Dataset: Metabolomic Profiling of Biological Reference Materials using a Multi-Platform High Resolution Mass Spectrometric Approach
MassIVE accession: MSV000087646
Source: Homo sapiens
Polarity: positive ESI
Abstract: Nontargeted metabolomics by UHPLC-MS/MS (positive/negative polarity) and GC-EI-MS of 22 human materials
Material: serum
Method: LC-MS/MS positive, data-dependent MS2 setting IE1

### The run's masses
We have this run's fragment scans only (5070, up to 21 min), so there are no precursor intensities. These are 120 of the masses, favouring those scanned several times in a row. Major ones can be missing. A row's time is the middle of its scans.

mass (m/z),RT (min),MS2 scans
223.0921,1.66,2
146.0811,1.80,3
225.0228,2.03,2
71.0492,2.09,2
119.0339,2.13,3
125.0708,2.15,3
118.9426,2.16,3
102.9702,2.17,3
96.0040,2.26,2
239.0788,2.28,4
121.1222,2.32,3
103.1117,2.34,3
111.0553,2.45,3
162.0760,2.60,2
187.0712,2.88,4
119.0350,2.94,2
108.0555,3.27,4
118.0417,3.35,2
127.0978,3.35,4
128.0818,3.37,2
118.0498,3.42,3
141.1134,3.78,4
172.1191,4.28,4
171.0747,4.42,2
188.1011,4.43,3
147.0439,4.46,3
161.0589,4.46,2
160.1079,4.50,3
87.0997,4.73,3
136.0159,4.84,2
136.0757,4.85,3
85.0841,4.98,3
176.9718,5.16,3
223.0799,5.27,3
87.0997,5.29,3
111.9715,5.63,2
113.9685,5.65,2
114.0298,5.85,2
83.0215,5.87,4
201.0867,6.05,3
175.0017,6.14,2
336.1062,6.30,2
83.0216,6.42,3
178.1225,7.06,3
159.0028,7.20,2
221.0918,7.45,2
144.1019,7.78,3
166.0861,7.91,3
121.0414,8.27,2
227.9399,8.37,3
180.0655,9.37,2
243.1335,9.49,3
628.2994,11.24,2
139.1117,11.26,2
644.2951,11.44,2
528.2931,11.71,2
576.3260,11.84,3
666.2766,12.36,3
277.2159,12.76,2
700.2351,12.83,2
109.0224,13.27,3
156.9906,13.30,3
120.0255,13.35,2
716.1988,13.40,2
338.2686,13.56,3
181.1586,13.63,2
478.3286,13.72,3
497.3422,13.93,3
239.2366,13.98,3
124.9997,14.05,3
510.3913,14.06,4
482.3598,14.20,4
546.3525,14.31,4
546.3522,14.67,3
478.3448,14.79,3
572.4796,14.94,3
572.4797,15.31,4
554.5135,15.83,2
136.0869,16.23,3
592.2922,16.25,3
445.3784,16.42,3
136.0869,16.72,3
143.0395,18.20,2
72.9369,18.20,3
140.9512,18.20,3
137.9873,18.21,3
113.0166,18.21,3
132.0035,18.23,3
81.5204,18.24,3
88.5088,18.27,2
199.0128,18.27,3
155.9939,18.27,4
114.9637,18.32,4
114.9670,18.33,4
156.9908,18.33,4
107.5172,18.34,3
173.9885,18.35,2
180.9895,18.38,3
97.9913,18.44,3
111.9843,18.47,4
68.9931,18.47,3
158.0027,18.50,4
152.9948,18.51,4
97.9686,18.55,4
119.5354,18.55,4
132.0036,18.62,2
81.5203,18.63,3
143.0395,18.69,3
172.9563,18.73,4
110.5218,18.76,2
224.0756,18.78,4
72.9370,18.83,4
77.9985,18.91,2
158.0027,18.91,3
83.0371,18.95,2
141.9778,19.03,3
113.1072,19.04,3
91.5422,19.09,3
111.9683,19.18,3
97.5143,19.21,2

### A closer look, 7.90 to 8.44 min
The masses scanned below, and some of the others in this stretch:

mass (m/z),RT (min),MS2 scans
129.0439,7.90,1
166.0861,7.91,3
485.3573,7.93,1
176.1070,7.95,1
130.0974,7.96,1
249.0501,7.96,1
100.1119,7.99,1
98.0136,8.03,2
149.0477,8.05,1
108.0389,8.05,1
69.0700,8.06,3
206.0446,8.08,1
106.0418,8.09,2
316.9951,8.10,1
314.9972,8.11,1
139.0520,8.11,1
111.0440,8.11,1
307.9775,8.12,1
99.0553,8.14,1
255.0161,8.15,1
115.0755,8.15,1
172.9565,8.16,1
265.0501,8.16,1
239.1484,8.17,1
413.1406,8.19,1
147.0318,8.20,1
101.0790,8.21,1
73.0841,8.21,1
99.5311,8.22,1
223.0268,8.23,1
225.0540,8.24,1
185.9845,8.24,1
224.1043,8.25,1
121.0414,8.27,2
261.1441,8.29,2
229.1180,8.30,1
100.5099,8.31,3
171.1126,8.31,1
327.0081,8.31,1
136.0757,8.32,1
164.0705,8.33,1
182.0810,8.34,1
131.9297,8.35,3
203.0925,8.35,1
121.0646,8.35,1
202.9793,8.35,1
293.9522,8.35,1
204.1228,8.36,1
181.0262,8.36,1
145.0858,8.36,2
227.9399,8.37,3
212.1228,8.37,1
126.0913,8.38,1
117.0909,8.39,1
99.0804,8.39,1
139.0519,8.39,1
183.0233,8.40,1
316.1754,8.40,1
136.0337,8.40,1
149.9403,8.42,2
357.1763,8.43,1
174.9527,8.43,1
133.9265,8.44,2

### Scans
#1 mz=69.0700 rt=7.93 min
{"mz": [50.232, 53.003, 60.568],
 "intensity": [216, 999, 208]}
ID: Best ion formula, uncertain: C5H9+. This scan alone may not settle the call.

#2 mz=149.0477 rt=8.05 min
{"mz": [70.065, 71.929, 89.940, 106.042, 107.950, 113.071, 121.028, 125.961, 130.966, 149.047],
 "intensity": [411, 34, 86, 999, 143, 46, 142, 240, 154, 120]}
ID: Neutral losses: HNCO to 106.042. Low-mass fragments fit 70.065 C4H8N+. Possible markers: 70.065 (proline immonium).

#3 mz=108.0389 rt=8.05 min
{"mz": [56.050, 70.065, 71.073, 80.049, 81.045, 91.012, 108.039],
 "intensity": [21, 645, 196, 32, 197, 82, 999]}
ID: Neutral losses: NH3 to 91.012.

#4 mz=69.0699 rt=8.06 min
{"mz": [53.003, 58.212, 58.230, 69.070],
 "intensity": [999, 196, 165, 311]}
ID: Best ion formula, uncertain: C5H9+. This scan alone may not settle the call.

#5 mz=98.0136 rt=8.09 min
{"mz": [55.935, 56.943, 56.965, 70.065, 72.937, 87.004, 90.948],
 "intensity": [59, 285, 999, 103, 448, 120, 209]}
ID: Reads as inorganic or metal-containing ion. Confidence 0.80.

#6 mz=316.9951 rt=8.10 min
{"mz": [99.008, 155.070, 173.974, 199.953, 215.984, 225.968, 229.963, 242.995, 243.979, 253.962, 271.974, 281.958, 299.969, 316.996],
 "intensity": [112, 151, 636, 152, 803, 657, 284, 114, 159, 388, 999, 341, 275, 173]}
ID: Reads as inorganic or metal-containing ion. Confidence 0.80.

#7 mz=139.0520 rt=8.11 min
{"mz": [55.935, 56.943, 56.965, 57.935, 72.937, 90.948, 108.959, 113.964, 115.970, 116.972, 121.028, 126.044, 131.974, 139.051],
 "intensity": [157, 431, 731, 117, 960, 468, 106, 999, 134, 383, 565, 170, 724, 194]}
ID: Reads as inorganic or metal-containing ion. Confidence 0.80.

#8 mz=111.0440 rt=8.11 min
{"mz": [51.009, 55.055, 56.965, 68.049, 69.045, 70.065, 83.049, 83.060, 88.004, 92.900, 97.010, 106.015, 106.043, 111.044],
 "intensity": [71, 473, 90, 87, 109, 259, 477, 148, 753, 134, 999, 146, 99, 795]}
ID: Neutral losses: CO to 83.049. Low-mass fragments fit 83.049 C5H7O+, 69.045 C3H5N2+, 55.055 C4H7+.

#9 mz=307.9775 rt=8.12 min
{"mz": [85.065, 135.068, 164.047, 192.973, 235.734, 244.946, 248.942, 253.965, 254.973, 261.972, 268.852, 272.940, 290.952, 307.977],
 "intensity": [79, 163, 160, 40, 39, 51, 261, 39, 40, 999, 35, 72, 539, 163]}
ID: Reads as metal adduct ion. Confidence 0.51.

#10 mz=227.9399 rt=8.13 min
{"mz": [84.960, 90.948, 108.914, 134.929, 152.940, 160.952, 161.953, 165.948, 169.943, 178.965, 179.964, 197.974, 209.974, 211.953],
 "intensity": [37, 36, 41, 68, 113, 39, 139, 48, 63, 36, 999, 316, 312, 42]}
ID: Reads as inorganic or metal-containing ion. Confidence 0.80.

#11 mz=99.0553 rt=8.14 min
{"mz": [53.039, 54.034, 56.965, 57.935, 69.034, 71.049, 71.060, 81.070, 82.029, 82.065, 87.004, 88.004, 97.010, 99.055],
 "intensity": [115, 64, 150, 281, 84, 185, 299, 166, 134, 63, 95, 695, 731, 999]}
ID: The ion is C4H7N2O+. This scan alone may not settle the call.

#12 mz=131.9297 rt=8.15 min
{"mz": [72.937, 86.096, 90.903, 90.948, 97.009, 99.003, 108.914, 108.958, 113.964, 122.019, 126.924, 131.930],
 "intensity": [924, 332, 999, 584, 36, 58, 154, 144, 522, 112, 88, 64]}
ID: Reads as inorganic or metal-containing ion. Confidence 0.80.

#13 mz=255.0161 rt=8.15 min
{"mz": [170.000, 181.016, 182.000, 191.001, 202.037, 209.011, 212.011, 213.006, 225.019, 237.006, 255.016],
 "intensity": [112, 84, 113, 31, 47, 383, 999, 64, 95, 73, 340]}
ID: Likely formula C10H7ClN2O4 ([M+H]+, ion C10H8ClN2O4+). Confidence 0.89.
Peaks:
170.000 = C7H5ClNO2+
181.016 = C8H6ClN2O+
182.000 = C8H5ClNO2+
209.011 = C9H6ClN2O2+
212.011 = C9H7ClNO3+
213.006 = C8H6ClN2O3+
237.006 = C10H6ClN2O3+
255.016 = precursor

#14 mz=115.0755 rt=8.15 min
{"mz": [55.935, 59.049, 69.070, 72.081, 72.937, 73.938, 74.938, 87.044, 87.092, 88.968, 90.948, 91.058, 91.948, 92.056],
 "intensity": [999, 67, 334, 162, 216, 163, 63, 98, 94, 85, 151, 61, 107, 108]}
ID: Likely formula C6H10O2 ([M+H]+, ion C6H11O2+). Much of the strong signal is not assigned to this ion.

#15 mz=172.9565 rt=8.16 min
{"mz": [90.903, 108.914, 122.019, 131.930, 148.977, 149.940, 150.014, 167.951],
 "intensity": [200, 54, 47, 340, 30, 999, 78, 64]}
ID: Reads as inorganic or metal-containing ion. Confidence 0.80.

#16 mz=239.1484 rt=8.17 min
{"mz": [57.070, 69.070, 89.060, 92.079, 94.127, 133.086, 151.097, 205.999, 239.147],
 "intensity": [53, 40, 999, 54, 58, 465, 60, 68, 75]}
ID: Likely pentaethylene glycol, OCCOCCOCCOCCOCCO (C10H22O6, [M+H]+). Confidence 0.88.
Ranked candidates for C10H22O6 [M+H]+:
pentaethylene glycol, OCCOCCOCCOCCOCCO: 88%
other: 12%
Peaks:
57.070 = C4H9+
69.070 = C5H9+
89.060 = C4H9O2+
133.086 = C6H13O3+
151.097 = C6H15O4+
239.147 = precursor

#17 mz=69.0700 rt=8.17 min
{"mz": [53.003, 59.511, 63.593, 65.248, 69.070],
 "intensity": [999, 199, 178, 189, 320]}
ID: Best ion formula, uncertain: C5H9+. This scan alone may not settle the call.

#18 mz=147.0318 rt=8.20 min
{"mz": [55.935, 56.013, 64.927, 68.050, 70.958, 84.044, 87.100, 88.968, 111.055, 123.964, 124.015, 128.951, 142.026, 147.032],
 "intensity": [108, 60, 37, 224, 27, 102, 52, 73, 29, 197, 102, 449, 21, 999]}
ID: Low-mass fragments fit 111.055 C5H7N2O+, 84.044 C4H6NO+, 68.050 C4H6N+, 56.013 C2H2NO+. Possible markers: 84.044 (glutamate or glutamine fragment).

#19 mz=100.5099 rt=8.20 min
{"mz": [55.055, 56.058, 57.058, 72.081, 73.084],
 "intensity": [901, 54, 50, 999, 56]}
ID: No annotation.

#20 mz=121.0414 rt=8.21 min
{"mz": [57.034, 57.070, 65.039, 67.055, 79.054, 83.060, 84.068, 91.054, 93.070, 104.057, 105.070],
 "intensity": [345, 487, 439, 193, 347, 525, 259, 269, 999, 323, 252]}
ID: Low-mass fragments fit 65.039 C5H5+, 57.070 C4H9+, 57.034 C3H5O+.

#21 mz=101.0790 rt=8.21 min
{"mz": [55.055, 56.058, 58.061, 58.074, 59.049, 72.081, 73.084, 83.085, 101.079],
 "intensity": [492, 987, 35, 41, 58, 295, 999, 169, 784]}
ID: The ion is C5H10NO+. What was isolated is the M+1 isotope of that ion.

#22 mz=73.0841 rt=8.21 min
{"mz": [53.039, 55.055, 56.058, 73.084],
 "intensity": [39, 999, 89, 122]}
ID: The ion is C4H10N+. What was isolated is the M+1 isotope of that ion. Confidence 0.98.

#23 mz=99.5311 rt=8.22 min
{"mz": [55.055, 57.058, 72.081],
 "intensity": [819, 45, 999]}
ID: Not annotated.

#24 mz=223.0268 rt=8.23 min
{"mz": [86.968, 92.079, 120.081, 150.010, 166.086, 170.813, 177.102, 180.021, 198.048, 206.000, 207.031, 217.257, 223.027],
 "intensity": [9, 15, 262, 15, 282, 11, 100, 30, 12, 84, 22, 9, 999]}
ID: Neutral losses: NH3 to 206.000, HNCO to 180.021.

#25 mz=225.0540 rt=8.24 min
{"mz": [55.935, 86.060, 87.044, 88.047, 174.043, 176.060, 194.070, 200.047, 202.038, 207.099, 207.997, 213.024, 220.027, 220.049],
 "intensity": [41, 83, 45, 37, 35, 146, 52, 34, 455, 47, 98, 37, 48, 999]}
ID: Likely calcium adduct ion: CaC8H13N2O3+. Confidence 0.65.

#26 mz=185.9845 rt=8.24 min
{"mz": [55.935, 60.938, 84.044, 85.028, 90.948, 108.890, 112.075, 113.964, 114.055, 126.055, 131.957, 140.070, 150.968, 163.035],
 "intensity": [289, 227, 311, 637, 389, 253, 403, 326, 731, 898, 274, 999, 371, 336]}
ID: Unassigned.

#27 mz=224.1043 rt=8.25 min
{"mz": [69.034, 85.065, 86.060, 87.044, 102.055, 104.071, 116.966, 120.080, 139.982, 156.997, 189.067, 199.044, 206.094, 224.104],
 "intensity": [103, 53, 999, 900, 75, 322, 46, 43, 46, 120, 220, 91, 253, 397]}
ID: Best ion formula, uncertain: C10H19KNO2+. This ion alone may not settle the call. Confidence 0.67.
Peaks:
69.034 = C4H5O+
85.065 = C5H9O+
86.060 = C4H8NO+
87.044 = C4H7O2+
102.055 = C4H8NO2+
104.071 = C4H10NO2+
120.080 = C8H10N+
189.067 = C10H14KO+
206.094 = C10H17KNO+
224.104 = precursor

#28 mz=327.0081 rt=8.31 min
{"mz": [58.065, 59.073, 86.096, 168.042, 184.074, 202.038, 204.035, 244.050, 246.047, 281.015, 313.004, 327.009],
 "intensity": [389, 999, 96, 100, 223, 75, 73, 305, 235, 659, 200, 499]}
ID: Low-mass fragments fit 86.096 C5H12N+, 58.065 C3H8N+. Ranked ion formulas (unconfirmed): C7H16KN2O6S2+ 0.18.

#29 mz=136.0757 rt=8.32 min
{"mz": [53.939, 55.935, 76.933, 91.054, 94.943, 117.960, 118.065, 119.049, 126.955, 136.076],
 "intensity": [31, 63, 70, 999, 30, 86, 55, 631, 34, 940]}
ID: The ion is C8H10NO+. This scan alone may not settle the call. Confidence 0.98.
Peaks:
91.054 = C7H7+
118.065 = C8H8N+
119.049 = C8H7O+
136.076 = precursor

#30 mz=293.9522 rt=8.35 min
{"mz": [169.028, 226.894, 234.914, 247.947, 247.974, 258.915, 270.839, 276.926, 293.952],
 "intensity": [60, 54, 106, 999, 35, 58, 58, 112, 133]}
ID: Likely formula C9H9BrClNO3 ([M+H]+, ion C9H10BrClNO3+). Confidence 0.97.
Ranked candidates for C9H9BrClNO3 [M+H]+:
3-bromo-5-chlorotyrosine, NC(Cc1cc(Cl)c(O)c(Br)c1)C(=O)O: 41%
NC(Cc1cc(Cl)c(O)cc1Br)C(=O)O (in silico): 3%
other: 56%
Peaks:
247.947 = C8H8BrClNO+
258.915 = C9H5BrClO2+
276.926 = C9H7BrClO3+
293.952 = precursor

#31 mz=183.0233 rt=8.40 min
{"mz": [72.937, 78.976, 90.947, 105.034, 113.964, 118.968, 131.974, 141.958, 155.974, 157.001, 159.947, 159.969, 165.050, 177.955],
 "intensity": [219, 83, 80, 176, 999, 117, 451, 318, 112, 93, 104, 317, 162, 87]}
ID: Reads as inorganic or metal-containing ion. Confidence 0.80.

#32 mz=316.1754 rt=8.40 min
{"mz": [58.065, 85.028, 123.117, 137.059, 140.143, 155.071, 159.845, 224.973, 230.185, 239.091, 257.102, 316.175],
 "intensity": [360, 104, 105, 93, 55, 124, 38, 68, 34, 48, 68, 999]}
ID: A weak lead: CAR 8:2;O2, C15H25NO6, [M+H]+. Confidence 0.55.
Peaks:
58.065 = C3H8N+
85.028 = C4H5O2+
123.117 = C9H15+
137.059 = C8H9O2+
140.143 = C9H18N+
155.071 = C8H11O3+
239.091 = C12H15O5+
257.102 = C12H17O6+
316.175 = precursor

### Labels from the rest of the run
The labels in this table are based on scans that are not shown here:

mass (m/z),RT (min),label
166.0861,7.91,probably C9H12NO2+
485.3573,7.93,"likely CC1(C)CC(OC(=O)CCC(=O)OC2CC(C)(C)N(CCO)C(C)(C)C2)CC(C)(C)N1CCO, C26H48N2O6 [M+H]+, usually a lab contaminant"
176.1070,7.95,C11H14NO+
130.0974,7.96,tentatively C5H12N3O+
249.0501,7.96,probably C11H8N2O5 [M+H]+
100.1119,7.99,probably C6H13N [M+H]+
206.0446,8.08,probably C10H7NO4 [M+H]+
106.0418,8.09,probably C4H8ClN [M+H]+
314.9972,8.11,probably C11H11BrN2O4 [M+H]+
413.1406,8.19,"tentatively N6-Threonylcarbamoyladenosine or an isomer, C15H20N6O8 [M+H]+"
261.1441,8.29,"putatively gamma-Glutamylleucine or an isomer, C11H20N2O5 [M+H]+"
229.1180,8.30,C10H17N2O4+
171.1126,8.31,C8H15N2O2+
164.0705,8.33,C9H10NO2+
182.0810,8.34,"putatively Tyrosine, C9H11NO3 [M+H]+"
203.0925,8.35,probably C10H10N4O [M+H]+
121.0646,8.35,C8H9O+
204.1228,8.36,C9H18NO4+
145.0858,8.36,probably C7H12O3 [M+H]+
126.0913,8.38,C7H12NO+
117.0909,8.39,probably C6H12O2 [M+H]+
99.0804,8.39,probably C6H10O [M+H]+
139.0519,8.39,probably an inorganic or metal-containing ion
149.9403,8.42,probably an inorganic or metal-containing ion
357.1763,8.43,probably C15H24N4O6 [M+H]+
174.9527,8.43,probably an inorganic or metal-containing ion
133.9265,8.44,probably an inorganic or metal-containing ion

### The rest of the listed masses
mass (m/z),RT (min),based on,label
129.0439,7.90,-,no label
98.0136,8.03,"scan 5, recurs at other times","probably an inorganic or metal-containing ion (perhaps background, or a peak's tail)"
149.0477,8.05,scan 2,no label
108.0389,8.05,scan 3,no label
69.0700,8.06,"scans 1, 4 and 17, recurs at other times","tentatively C5H9+ (perhaps background, or a peak's tail)"
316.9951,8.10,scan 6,probably an inorganic or metal-containing ion
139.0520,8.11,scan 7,probably an inorganic or metal-containing ion
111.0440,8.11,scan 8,no label
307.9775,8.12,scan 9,probably a metal adduct ion
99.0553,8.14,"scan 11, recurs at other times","probably C4H7N2O+ (perhaps background, or a peak's tail)"
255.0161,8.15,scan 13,probably C10H7ClN2O4 [M+H]+
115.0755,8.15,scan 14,probably C6H10O2 [M+H]+ (the spectrum may be mixed)
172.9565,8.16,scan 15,probably an inorganic or metal-containing ion
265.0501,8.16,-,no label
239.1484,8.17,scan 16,"likely pentaethylene glycol, C10H22O6 [M+H]+, usually a lab contaminant"
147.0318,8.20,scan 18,no label
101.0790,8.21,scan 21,perhaps an isotope peak of C5H10NO+
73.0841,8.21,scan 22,perhaps an isotope peak of C4H10N+
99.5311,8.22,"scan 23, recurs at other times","no label (perhaps background, or a peak's tail)"
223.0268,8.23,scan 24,no label
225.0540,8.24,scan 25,probably a calcium adduct ion
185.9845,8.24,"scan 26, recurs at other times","no label (perhaps background, or a peak's tail)"
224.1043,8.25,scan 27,tentatively C10H19KNO2+
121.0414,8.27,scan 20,no label
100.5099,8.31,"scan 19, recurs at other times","no label (perhaps background, or a peak's tail)"
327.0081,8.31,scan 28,no label
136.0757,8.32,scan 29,probably C8H10NO+
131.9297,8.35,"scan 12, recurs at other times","probably an inorganic or metal-containing ion (perhaps background, or a peak's tail)"
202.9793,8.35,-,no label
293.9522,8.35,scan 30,probably C9H9BrClNO3 [M+H]+
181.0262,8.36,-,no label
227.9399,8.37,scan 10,probably an inorganic or metal-containing ion
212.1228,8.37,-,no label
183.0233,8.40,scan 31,probably an inorganic or metal-containing ion
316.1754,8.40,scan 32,"tentatively CAR 8:2;O2, C15H25NO6 [M+H]+"
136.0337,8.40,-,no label